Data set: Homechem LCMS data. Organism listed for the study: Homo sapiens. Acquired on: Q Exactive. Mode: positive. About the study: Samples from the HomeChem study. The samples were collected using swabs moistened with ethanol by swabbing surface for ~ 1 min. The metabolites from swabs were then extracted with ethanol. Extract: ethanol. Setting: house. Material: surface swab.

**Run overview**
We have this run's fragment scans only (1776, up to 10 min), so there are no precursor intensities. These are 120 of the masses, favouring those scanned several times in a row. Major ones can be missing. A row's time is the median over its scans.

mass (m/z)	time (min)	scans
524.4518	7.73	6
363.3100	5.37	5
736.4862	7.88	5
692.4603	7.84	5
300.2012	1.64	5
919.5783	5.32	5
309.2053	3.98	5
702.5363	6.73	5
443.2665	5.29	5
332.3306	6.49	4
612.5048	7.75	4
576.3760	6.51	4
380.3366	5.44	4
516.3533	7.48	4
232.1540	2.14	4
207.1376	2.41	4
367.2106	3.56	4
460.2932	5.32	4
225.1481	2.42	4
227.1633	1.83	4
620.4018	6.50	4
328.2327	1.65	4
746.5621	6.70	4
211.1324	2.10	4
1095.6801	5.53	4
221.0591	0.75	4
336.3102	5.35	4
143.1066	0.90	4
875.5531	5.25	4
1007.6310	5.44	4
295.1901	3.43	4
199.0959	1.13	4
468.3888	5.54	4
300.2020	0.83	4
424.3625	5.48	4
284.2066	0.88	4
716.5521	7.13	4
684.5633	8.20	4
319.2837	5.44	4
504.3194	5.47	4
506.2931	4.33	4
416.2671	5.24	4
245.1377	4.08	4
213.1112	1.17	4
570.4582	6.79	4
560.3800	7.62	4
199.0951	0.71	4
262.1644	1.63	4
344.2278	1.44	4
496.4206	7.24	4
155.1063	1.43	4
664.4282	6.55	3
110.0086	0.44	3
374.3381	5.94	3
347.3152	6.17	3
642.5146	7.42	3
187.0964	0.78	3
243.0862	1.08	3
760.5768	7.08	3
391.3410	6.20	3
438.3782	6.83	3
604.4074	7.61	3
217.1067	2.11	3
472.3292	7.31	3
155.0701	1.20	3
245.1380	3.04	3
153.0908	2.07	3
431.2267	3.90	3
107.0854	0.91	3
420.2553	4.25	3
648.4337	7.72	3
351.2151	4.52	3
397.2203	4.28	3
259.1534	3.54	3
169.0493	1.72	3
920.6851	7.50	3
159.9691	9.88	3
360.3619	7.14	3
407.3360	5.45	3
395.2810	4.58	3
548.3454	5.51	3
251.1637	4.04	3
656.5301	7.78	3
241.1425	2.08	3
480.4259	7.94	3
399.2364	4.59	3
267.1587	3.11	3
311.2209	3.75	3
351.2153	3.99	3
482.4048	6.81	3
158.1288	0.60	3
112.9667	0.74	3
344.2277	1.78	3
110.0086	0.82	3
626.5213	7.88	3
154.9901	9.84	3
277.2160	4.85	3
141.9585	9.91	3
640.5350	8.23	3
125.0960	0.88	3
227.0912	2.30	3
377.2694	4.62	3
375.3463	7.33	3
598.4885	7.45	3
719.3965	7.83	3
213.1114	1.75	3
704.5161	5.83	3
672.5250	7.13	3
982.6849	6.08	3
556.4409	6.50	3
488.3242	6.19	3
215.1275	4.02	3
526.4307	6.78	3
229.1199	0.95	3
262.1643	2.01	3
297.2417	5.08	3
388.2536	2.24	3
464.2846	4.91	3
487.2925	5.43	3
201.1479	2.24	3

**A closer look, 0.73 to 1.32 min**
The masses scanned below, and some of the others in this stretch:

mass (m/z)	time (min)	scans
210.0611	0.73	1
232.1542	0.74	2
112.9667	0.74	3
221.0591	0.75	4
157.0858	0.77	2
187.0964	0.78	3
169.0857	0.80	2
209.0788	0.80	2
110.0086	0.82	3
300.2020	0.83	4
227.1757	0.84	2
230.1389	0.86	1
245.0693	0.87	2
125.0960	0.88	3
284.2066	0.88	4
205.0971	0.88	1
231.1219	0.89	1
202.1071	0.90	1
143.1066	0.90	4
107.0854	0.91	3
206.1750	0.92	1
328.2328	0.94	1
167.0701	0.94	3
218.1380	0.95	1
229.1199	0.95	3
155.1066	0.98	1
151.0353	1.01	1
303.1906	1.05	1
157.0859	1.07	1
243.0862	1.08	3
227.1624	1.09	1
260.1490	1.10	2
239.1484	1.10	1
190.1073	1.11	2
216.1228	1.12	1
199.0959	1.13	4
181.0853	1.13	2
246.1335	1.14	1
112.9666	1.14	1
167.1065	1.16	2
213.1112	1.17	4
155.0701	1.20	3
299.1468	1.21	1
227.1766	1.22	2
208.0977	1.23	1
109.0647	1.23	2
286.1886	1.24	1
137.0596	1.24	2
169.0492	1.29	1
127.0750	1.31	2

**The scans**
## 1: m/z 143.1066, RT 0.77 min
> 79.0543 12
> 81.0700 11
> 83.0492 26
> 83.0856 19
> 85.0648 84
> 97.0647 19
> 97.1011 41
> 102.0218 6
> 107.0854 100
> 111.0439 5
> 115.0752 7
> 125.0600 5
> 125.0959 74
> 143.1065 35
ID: C8H15O2+; most likely C8H14O2 as [M+H]+. No structure assigned. (p = 0.79).
Peak assignments: 143.1065: C8H15O2+ (precursor) | 125.0959: C8H13O+ (loss of H2O) | 115.0752: C6H11O2+ (loss of C2H4) | 107.0854: C8H11+ (loss of 2 H2O) | 97.1011: C7H13+ (loss of CH2O2) | 97.0647: C6H9O+ (loss of C2H6O) | 85.0648: C5H9O+ (loss of C3H6O) | 83.0856: C6H11+ (loss of C2H4O2) | 83.0492: C5H7O+ (loss of C3H8O) | 81.0700: C6H9+ (loss of C2H6O2) | 79.0543: C6H7+

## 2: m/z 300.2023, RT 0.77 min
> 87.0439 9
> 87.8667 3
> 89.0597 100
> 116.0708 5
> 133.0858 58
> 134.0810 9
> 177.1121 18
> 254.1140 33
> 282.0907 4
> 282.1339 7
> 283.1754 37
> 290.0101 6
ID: C12H26O7, seen as [M+NH4]+; assigned to Hexaethylene glycol, OCCOCCOCCOCCOCCOCCO. (p = 0.92). Class: Organooxygen compounds.
Peak assignments: 283.1754: C12H27O7+ (loss of NH3) | 133.0858: C6H13O3+ (*CCOCCOCCO) | 89.0597: C4H9O2+ (*CCOCCO) | 87.0439: C4H7O2+
Chance of each structure for C12H26O7 [M+NH4]+: Hexaethylene glycol, OCCOCCOCCOCCOCCOCCO, p=0.92 | none of these, p=0.08

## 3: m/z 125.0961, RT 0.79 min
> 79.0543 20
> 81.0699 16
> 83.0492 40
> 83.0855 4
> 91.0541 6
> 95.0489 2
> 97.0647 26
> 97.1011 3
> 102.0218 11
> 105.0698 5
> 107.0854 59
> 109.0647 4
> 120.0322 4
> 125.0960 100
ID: Elutes with scan 1, and together they fit one molecule, C8H14O2, as [M+H]+ there and [M+H-H2O]+ here. That would make the ion C8H13O+.
Peak assignments: 125.0960: C8H13O+ (precursor) | 109.0647: C7H9O+ (loss of CH4) | 107.0854: C8H11+ (loss of H2O) | 97.1011: C7H13+ (loss of CO) | 97.0647: C6H9O+ (loss of C2H4) | 91.0541: C7H7+ | 83.0855: C6H11+ (loss of C2H2O) | 83.0492: C5H7O+ (loss of C3H6) | 81.0699: C6H9+ (loss of C2H4O) | 79.0543: C6H7+ (loss of C2H6O)

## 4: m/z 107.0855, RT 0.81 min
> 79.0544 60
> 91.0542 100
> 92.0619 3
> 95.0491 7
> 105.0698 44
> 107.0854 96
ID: Appears at about the same time as scan 1, and the two masses fit one molecule, C8H14O2, as [M+H]+ there and [M+H-2H2O]+ here. The ion is then C8H11+.
Peak assignments: 107.0854: C8H11+ (precursor) | 91.0542: C7H7+ (loss of CH4) | 79.0544: C6H7+ (loss of C2H4)

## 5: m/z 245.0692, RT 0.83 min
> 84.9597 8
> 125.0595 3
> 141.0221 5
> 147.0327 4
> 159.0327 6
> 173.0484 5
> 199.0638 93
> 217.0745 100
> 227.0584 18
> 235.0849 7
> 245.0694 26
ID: Reads as metal adduct ion. (p = 0.85)

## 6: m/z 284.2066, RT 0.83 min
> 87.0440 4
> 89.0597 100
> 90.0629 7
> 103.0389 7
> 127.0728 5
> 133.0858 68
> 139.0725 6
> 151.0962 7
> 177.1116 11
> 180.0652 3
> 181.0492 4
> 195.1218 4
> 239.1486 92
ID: Tentatively 3,6,9,12,15-Pentaoxaheptadecan-1-ol, CCOCCOCCOCCOCCOCCO (C12H26O6, [M+NH4]+). (p = 0.54). Class: Organooxygen compounds.
Peak assignments: 239.1486: C10H23O6+ (loss of C2H7N) | 195.1218: C8H19O5+ (loss of C4H11NO) | 151.0962: C6H15O4+ | 133.0858: C6H13O3+ | 103.0389: C4H7O3+ | 89.0597: C4H9O2+
Chance of each structure for C12H26O6 [M+NH4]+: 3,6,9,12,15-Pentaoxaheptadecan-1-ol, CCOCCOCCOCCOCCOCCO, p=0.54 | none of these, p=0.46

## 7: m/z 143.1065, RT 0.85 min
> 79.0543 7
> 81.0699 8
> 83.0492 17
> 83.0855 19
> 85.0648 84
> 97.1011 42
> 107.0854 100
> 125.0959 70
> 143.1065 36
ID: C8H15O2+; most likely C8H14O2 as [M+H]+. No structure assigned. (p = 0.80).
Peak assignments: 143.1065: C8H15O2+ (precursor) | 125.0959: C8H13O+ (loss of H2O) | 107.0854: C8H11+ (loss of 2 H2O) | 97.1011: C7H13+ (loss of CH2O2) | 85.0648: C5H9O+ (loss of C3H6O) | 83.0855: C6H11+ (loss of C2H4O2) | 83.0492: C5H7O+ (loss of C3H8O) | 81.0699: C6H9+ (loss of C2H6O2) | 79.0543: C6H7+

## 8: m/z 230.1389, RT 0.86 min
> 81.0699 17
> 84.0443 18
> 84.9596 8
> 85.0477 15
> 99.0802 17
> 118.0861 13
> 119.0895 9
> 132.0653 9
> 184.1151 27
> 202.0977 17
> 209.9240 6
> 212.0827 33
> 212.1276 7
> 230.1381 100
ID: Tentative composition C11H20NO4+. This scan alone may not settle the call.

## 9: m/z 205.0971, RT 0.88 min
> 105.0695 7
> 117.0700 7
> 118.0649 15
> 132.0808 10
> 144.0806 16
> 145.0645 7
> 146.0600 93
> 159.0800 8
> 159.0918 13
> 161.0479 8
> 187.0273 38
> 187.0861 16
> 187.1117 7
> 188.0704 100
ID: [M+H]+ of C11H12N2O2, probably Tryptophan, NC(Cc1c[nH]c2ccccc12)C(=O)O. (p = 0.79). Class: Indoles and derivatives.
Peak assignments: 188.0704: C11H10NO2+ (loss of NH3) | 187.0861: C11H11N2O+ (loss of H2O) | 159.0918: C10H11N2+ tryptophan immonium | 146.0600: C9H8NO+ (loss of C2H5NO) | 145.0645: C10H9O+ (loss of CH4N2O) | 144.0806: C10H10N+ (loss of CH3NO2) | 132.0808: C9H10N+ (*Cc1c[nH]c2ccccc12) | 118.0649: C8H8N+ (*c1c[nH]c2ccccc12) | 117.0700: C9H9+ (loss of C2H4N2O2) | 105.0695: C8H9+
Chance of each structure for C11H12N2O2 [M+H]+: Tryptophan, NC(Cc1c[nH]c2ccccc12)C(=O)O, p=0.79 | none of these, p=0.21

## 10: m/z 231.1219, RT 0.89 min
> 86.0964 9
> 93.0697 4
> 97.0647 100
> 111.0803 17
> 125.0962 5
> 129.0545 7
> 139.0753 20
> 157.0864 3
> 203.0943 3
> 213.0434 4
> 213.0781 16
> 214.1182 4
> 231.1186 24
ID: Tentative composition C11H19O5+. The call may need more than this one scan. (p = 0.54).
Peak assignments: 139.0753: C8H11O2+ (loss of C3H8O3) | 129.0545: C6H9O3+ | 125.0962: C8H13O+ | 111.0803: C7H11O+ | 97.0647: C6H9O+ | 93.0697: C7H9+

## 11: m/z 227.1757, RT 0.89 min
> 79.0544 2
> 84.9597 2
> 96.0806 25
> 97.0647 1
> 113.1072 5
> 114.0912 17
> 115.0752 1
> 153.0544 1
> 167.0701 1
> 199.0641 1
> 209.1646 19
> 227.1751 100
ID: The ion is C12H23N2O2+. (p = 0.99).
Peak assignments: 227.1751: C12H23N2O2+ (precursor) | 209.1646: C12H21N2O+ (loss of H2O) | 115.0752: C6H11O2+ | 114.0912: C6H12NO+ | 113.1072: C6H13N2+ | 97.0647: C6H9O+ | 96.0806: C6H10N+ | 79.0544: C6H7+

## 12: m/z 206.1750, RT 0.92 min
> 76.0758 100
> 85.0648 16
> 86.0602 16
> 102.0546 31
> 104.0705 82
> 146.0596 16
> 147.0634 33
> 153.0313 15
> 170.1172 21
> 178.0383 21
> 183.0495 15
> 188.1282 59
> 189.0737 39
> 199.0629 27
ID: C10H24NO3+; most likely C10H23NO3 as [M+H]+. No structure assigned.

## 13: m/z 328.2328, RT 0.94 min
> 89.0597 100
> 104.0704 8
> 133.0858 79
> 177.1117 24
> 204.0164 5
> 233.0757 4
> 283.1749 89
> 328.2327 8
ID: Tentatively CCOCCOCCOCCOCCOCCOCCO (C14H30O7, [M+NH4]+). (p = 0.63). Class: Organooxygen compounds.
Peak assignments: 328.2327: C14H34NO7+ (precursor) | 283.1749: C12H27O7+ (loss of C2H7N) | 177.1117: C8H17O4+ | 133.0858: C6H13O3+ | 89.0597: C4H9O2+
Chance of each structure for C14H30O7 [M+NH4]+: CCOCCOCCOCCOCCOCCOCCO, p=0.63 | none of these, p=0.37

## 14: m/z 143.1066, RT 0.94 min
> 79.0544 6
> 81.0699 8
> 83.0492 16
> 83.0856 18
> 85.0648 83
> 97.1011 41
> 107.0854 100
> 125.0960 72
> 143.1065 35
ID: C8H15O2+; most likely C8H14O2 as [M+H]+. No structure assigned. (p = 0.80).
Peak assignments: 143.1065: C8H15O2+ (precursor) | 125.0960: C8H13O+ (loss of H2O) | 107.0854: C8H11+ (loss of 2 H2O) | 97.1011: C7H13+ (loss of CH2O2) | 85.0648: C5H9O+ (loss of C3H6O) | 83.0856: C6H11+ (loss of C2H4O2) | 83.0492: C5H7O+ (loss of C3H8O) | 81.0699: C6H9+ (loss of C2H6O2) | 79.0544: C6H7+

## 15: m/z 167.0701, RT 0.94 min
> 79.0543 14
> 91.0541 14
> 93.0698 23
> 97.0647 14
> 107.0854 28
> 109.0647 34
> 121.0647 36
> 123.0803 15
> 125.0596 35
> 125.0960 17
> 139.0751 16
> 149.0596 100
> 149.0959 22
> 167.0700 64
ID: C9H11O3+; most likely C9H10O3 as [M+H]+. No structure assigned. (p = 0.81).
Peak assignments: 167.0700: C9H11O3+ (precursor) | 149.0596: C9H9O2+ (loss of H2O) | 139.0751: C8H11O2+ (loss of CO) | 125.0596: C7H9O2+ (loss of C2H2O) | 123.0803: C8H11O+ (loss of CO2) | 121.0647: C8H9O+ (loss of CH2O2) | 109.0647: C7H9O+ (loss of C2H2O2) | 97.0647: C6H9O+ (loss of C3H2O2) | 93.0698: C7H9+ (loss of C2H2O3) | 91.0541: C7H7+ (loss of C2H4O3) | 79.0543: C6H7+ (loss of C3H4O3)

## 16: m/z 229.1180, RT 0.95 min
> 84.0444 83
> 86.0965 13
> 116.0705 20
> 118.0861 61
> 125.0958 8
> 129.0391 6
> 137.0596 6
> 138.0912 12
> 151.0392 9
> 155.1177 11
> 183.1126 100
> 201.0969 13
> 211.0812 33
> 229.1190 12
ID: [M+H]+ of C10H16N2O4; a weak lead is Pyroglutamylvaline, CC(C)C(NC(=O)C1CCC(=O)N1)C(=O)O or something close to it. (p = 0.59). Class: Carboxylic acids and derivatives.
Peak assignments: 229.1190: C10H17N2O4+ (precursor) | 183.1126: C9H15N2O2+ (loss of CH2O2) | 155.1177: C8H15N2O+ (loss of C2H2O3) | 151.0392: C8H7O3+ | 138.0912: C8H12NO+ (loss of C2H5NO3) | 137.0596: C8H9O2+ (loss of C2H8N2O2) | 125.0958: C8H13O+ | 118.0861: C5H12NO2+ | 116.0705: C5H10NO2+ | 86.0965: C5H12N+ | 84.0444: C4H6NO+

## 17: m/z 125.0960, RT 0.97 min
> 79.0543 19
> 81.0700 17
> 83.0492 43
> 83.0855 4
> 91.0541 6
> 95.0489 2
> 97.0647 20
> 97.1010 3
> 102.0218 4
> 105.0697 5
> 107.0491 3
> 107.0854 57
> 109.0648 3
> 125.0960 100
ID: This mass peaks at the same time as that of scan 1, and the two masses fit one molecule, C8H14O2, as [M+H]+ there and [M+H-H2O]+ here. That would make the ion C8H13O+.
Peak assignments: 125.0960: C8H13O+ (precursor) | 109.0648: C7H9O+ (loss of CH4) | 107.0854: C8H11+ (loss of H2O) | 97.1010: C7H13+ (loss of CO) | 97.0647: C6H9O+ (loss of C2H4) | 91.0541: C7H7+ | 83.0855: C6H11+ (loss of C2H2O) | 83.0492: C5H7O+ (loss of C3H6) | 81.0700: C6H9+ (loss of C2H4O) | 79.0543: C6H7+ (loss of C2H6O)

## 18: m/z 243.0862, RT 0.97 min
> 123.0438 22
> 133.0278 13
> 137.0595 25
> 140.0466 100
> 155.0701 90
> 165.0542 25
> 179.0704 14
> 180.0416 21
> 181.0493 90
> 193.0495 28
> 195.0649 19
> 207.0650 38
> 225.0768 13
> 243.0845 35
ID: C11H15O6+; most likely C11H14O6 as [M+H]+. No structure assigned. (p = 1.00). Class: Organooxygen compounds.
Peak assignments: 243.0845: C11H15O6+ (precursor) | 207.0650: C11H11O4+ (loss of 2 H2O) | 195.0649: C10H11O4+ (loss of CH4O2) | 193.0495: C10H9O4+ | 181.0493: C9H9O4+ (loss of C2H6O2) | 180.0416: C9H8O4+• | 179.0704: C10H11O3+ (loss of CH2O2 + H2O) | 165.0542: C9H9O3+ (loss of C2H6O3) | 155.0701: C8H11O3+ (loss of C3H4O3) | 140.0466: C7H8O3+• | 137.0595: C8H9O2+ | 133.0278: C8H5O2+ | 123.0438: C7H7O2+
Chance of each structure for C11H14O6 [M+H]+: 2,3-dihydroxy-1-(4-hydroxy-3,5-dimethoxyphenyl)propan-1-one, COc1cc(C(=O)C(O)CO)cc(OC)c1O, p=0.48 | methyl 2-hydroxy-2-(4-hydroxy-3,5-dimethoxyphenyl)acetate, COC(=O)C(O)c1cc(OC)c(O)c(OC)c1, p=0.04 | none of these, p=0.48

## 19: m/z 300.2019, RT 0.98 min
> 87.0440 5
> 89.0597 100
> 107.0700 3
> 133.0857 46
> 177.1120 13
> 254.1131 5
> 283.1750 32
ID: C12H26O7, seen as [M+NH4]+; assigned to Hexaethylene glycol, OCCOCCOCCOCCOCCOCCO. (p = 0.94). Class: Organooxygen compounds.
Peak assignments: 283.1750: C12H27O7+ (loss of NH3) | 133.0857: C6H13O3+ (*CCOCCOCCO) | 89.0597: C4H9O2+ (*CCOCCO) | 87.0440: C4H7O2+
Chance of each structure for C12H26O7 [M+NH4]+: Hexaethylene glycol, OCCOCCOCCOCCOCCOCCO, p=0.94 | none of these, p=0.06

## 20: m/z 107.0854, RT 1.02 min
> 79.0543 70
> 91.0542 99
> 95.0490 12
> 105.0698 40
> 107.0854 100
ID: This mass peaks at the same time as that of scan 1, and together they fit one molecule, C8H14O2, as [M+H]+ there and [M+H-2H2O]+ here. So this ion is probably C8H11+.
Peak assignments: 107.0854: C8H11+ (precursor) | 91.0542: C7H7+ (loss of CH4) | 79.0543: C6H7+ (loss of C2H4)

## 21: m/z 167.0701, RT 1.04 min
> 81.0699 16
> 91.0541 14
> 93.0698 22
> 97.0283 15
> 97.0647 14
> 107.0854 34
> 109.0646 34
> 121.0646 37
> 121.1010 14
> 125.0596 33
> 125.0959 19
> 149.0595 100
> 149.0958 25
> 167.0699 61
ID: The ion is C9H11O3+. (p = 1.00).
Peak assignments: 167.0699: C9H11O3+ (precursor) | 149.0595: C9H9O2+ (loss of H2O) | 125.0596: C7H9O2+ (loss of C2H2O) | 121.0646: C8H9O+ (loss of CH2O2) | 109.0646: C7H9O+ (loss of C2H2O2) | 97.0647: C6H9O+ (loss of C3H2O2) | 97.0283: C5H5O2+ (loss of C4H6O) | 93.0698: C7H9+ (loss of C2H2O3) | 91.0541: C7H7+ (loss of C2H4O3) | 81.0699: C6H9+ (loss of C3H2O3)

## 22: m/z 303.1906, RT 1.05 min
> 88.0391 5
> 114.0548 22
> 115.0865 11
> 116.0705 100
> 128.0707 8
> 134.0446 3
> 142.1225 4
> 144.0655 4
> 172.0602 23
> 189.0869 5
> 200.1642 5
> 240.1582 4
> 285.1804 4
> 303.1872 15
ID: C14H27N2O5+; most likely C14H26N2O5 as [M+H]+. No structure assigned. (p = 0.96). Class: Carboxylic acids and derivatives.
Peak assignments: 200.1642: C11H22NO2+ | 189.0869: C7H13N2O4+ | 172.0602: C7H10NO4+ | 144.0655: C6H10NO3+ | 142.1225: C8H16NO+ | 128.0707: C6H10NO2+ | 116.0705: C5H10NO2+ | 115.0865: C5H11N2O+ | 114.0548: C5H8NO2+ | 88.0391: C3H6NO2+

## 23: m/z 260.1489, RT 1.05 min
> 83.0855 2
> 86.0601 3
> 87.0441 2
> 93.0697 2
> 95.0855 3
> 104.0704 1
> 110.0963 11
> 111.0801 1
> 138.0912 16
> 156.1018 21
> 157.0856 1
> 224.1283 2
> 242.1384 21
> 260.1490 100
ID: C12H22NO5+; most likely C12H21NO5 as [M+H]+. No structure assigned. (p = 0.75).
Peak assignments: 260.1490: C12H22NO5+ (precursor) | 242.1384: C12H20NO4+ (loss of H2O) | 224.1283: C12H18NO3+ (loss of 2 H2O) | 157.0856: C8H13O3+ | 156.1018: C8H14NO2+ | 138.0912: C8H12NO+ | 111.0801: C7H11O+ | 110.0963: C7H12N+ | 104.0704: C4H10NO2+ | 95.0855: C7H11+ | 93.0697: C7H9+ | 87.0441: C4H7O2+ | 86.0601: C4H8NO+ | 83.0855: C6H11+

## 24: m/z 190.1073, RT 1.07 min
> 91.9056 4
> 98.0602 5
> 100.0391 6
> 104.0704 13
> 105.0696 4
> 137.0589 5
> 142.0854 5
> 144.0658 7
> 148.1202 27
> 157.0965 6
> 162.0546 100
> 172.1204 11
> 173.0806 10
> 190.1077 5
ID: Tentative composition C8H16NO4+. This scan alone may not settle the call.

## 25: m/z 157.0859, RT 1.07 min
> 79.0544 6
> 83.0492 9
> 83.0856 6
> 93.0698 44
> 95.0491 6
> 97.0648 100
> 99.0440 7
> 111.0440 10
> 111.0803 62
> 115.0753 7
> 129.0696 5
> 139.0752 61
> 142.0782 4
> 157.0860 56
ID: Level 3: related to the [M+H]+ ion of Terrein, CC=CC1=CC(=O)C(O)C1O, with +H2 (+2.0157 Da). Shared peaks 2, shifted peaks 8. So [M+H]+ of C8H12O3. The link is tentative.
Peak assignments: 157.0860: C8H13O3+ (precursor) | 139.0752: C8H11O2+ (loss of H2O) | 111.0803: C7H11O+ (loss of CH2O2) | 111.0440: C6H7O2+ (loss of C2H6O) | 97.0648: C6H9O+ (loss of C2H4O2) | 95.0491: C6H7O+ (loss of C2H6O2) | 93.0698: C7H9+ (loss of CH2O2 + H2O) | 83.0856: C6H11+ (loss of C2H2O3) | 79.0544: C6H7+ (loss of C2H6O3)

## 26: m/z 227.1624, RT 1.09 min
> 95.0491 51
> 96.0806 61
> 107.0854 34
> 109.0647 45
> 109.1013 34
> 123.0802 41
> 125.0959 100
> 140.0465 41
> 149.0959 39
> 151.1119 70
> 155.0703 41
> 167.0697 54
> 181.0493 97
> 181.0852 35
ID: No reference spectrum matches. No formula scored well. By mass alone: 155.0703 C8H11O3+, 151.1119 C10H15O+, 125.0959 C8H13O+, 123.0802 C8H11O+, 109.1013 C8H13+, 109.0647 C7H9O+, 107.0854 C8H11+, 95.0491 C6H7O+.

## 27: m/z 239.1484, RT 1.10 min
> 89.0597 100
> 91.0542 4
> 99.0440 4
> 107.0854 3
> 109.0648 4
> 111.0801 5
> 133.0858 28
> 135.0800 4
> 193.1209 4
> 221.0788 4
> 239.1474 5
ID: Tentatively pentaethylene glycol, OCCOCCOCCOCCOCCO (C10H22O6, [M+H]+). (p = 0.52). Class: Organooxygen compounds.
Peak assignments: 239.1474: C10H23O6+ (precursor) | 133.0858: C6H13O3+ | 111.0801: C7H11O+ | 99.0440: C5H7O2+ | 89.0597: C4H9O2+
Chance of each structure for C10H22O6 [M+H]+: pentaethylene glycol, OCCOCCOCCOCCOCCO, p=0.52 | none of these, p=0.48

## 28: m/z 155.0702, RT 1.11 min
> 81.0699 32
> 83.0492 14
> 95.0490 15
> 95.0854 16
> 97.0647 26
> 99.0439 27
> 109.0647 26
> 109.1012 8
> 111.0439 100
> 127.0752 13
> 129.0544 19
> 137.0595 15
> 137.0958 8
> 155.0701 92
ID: The ion is C8H11O3+. (p = 1.00).
Peak assignments: 155.0701: C8H11O3+ (precursor) | 137.0595: C8H9O2+ (loss of H2O) | 129.0544: C6H9O3+ (loss of C2H2) | 127.0752: C7H11O2+ (loss of CO) | 111.0439: C6H7O2+ (loss of C2H4O) | 109.0647: C7H9O+ (loss of CH2O2) | 99.0439: C5H7O2+ (loss of C3H4O) | 97.0647: C6H9O+ (loss of C2H2O2) | 95.0490: C6H7O+ (loss of C2H4O2) | 83.0492: C5H7O+ (loss of C3H4O2) | 81.0699: C6H9+ (loss of C2H2O3)

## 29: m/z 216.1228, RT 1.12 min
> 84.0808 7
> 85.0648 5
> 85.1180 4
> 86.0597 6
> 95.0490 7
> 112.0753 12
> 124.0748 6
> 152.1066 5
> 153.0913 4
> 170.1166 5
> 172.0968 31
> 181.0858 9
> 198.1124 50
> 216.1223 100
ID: The ion is C10H18NO4+. (p = 0.99).
Peak assignments: 216.1223: C10H18NO4+ (precursor) | 198.1124: C10H16NO3+ (loss of H2O) | 181.0858: C10H13O3+ (loss of H2O + NH3) | 172.0968: C8H14NO3+ (loss of C2H4O) | 170.1166: C9H16NO2+ (loss of CH2O2) | 153.0913: C9H13O2+ (loss of CH5NO2) | 152.1066: C9H14NO+ (loss of CH2O2 + H2O) | 124.0748: C7H10NO+ (loss of C3H8O3) | 112.0753: C6H10NO+ | 95.0490: C6H7O+ | 86.0597: C4H8NO+ | 85.0648: C5H9O+ | 84.0808: C5H10N+

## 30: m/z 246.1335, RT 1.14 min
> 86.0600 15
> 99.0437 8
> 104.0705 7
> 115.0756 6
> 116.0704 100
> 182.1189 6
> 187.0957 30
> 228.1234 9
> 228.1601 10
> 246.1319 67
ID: C11H20NO5+; most likely C11H19NO5 as [M+H]+. No structure assigned. (p = 0.84). Class: Carboxylic acids and derivatives.
Peak assignments: 246.1319: C11H20NO5+ (precursor) | 228.1234: C11H18NO4+ (loss of H2O) | 187.0957: C9H15O4+ (loss of C2H5NO) | 116.0704: C5H10NO2+ | 115.0756: C6H11O2+ | 104.0705: C4H10NO2+ | 99.0437: C5H7O2+ | 86.0600: C4H8NO+
Chance of each structure for C11H19NO5 [M+H]+: O=C(O)CCCCCC(=O)NCCCC(=O)O (in silico), p=0.08 | CC(C)(CO)C(O)C(=O)N1CCCC1C(=O)O (in silico), p=0.03 | none of these, p=0.89

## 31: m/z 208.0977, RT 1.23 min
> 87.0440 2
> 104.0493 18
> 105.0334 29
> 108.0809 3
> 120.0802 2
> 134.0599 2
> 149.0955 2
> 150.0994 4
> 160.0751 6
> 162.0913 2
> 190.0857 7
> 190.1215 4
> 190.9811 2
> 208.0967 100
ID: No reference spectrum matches. No formula scored well. By mass alone: 160.0751 C10H10NO+, 149.0955 C10H13O+, 120.0802 C8H10N+, 108.0809 C7H10N+, 104.0493 C7H6N+, 87.0440 C4H7O2+.

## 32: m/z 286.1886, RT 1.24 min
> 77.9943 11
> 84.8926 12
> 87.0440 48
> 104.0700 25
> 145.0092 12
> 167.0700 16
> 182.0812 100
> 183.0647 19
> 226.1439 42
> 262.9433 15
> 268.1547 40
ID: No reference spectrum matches. No formula scored well.

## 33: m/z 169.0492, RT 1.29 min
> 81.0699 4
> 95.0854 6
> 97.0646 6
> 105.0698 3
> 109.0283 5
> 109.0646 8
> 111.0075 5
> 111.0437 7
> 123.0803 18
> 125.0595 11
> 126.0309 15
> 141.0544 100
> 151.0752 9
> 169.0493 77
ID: Tentatively 2,6-Dimethoxyquinone, COC1=CC(=O)C=C(OC)C1=O (C8H8O4, [M+H]+). (p = 0.66). Class: Organooxygen compounds.
Peak assignments: 169.0493: C8H9O4+ (precursor) | 141.0544: C7H9O3+ (loss of CO) | 126.0309: C6H6O3+• | 125.0595: C7H9O2+ (loss of CO2) | 111.0437: C6H7O2+ (loss of C2H2O2) | 111.0075: C5H3O3+ (loss of C3H6O) | 109.0283: C6H5O2+ (loss of C2H4O2) | 97.0646: C6H9O+ (loss of C2O3)
Chance of each structure for C8H8O4 [M+H]+: 2,6-Dimethoxyquinone, COC1=CC(=O)C=C(OC)C1=O, p=0.66 | 2,5-Dimethoxy-1,4-benzoquinone, COC1=CC(=O)C(OC)=CC1=O, p=0.08 | 4,5-dimethoxycyclohexa-3,5-diene-1,2-dione, COC1=CC(=O)C(=O)C=C1OC, p=0.07 | 3,5-dimethoxycyclohexa-3,5-diene-1,2-dione, COC1=CC(=O)C(=O)C(OC)=C1, p=0.03 | none of these, p=0.16

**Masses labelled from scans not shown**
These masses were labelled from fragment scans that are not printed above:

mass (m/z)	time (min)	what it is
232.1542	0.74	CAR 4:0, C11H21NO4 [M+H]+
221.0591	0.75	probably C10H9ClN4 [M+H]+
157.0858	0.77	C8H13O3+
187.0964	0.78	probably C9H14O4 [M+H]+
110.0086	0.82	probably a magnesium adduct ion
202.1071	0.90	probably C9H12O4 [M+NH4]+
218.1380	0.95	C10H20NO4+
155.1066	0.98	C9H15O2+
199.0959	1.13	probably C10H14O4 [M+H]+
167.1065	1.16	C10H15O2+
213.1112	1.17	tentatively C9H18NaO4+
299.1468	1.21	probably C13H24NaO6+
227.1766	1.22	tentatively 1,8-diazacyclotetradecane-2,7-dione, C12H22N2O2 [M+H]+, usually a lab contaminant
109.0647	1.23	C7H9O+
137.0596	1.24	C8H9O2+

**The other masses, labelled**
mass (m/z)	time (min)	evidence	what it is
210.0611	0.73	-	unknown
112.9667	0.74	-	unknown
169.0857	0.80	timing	probably [M+H-H2O]+ of the molecule that gives 187.0964 (C9H14O4)
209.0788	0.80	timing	probably [M+Na]+ of the molecule that gives 187.0964 (C9H14O4)
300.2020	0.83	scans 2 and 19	Hexaethylene glycol, C12H26O7 [M+NH4]+, usually a lab contaminant
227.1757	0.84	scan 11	C12H23N2O2+
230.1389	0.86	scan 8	tentatively C11H20NO4+
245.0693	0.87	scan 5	probably a metal adduct ion
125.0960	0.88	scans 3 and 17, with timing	probably [M+H-H2O]+ of the molecule that gives 143.1066 (C8H14O2)
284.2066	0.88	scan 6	tentatively 3,6,9,12,15-Pentaoxaheptadecan-1-ol, C12H26O6 [M+NH4]+, usually a lab contaminant
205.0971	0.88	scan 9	likely Tryptophan, C11H12N2O2 [M+H]+
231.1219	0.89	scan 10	tentatively C11H19O5+
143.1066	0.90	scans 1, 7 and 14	probably C8H14O2 [M+H]+
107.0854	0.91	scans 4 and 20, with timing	probably [M+H-2H2O]+ of the molecule that gives 143.1066 (C8H14O2)
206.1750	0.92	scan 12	probably C10H23NO3 [M+H]+
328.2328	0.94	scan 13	tentatively CCOCCOCCOCCOCCOCCOCCO, C14H30O7 [M+NH4]+, usually a lab contaminant
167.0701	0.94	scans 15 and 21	probably C9H10O3 [M+H]+
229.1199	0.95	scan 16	tentatively Pyroglutamylvaline or an isomer, C10H16N2O4 [M+H]+
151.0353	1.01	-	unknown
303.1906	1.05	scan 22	probably C14H26N2O5 [M+H]+
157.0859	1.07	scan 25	probably C8H12O3 [M+H]+
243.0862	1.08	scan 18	probably C11H14O6 [M+H]+
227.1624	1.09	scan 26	unknown
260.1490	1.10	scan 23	probably C12H21NO5 [M+H]+
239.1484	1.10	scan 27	tentatively pentaethylene glycol, C10H22O6 [M+H]+, usually a lab contaminant
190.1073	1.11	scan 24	tentatively C8H16NO4+
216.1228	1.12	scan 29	C10H18NO4+
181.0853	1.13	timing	probably [M+H-H2O]+ of the molecule that gives 199.0959 (C10H14O4)
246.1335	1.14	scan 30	probably C11H19NO5 [M+H]+
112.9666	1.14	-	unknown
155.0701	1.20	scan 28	C8H11O3+
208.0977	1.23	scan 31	unknown
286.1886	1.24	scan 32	unknown
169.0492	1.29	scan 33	tentatively 2,6-Dimethoxyquinone, C8H8O4 [M+H]+
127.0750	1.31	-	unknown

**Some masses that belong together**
- At 0.78 min, 3 masses probably come from one molecule, C9H14O4: 187.0964 [M+H]+, 209.0788 [M+Na]+ and 169.0857 [M+H-H2O]+.
- At 0.90 min, 3 masses probably come from one molecule, C8H14O2: 143.1066 [M+H]+, 125.0960 [M+H-H2O]+ and 107.0854 [M+H-2H2O]+.
- At 1.13 min, 2 masses probably come from one molecule, C10H14O4: 199.0959 [M+H]+ and 181.0853 [M+H-H2O]+.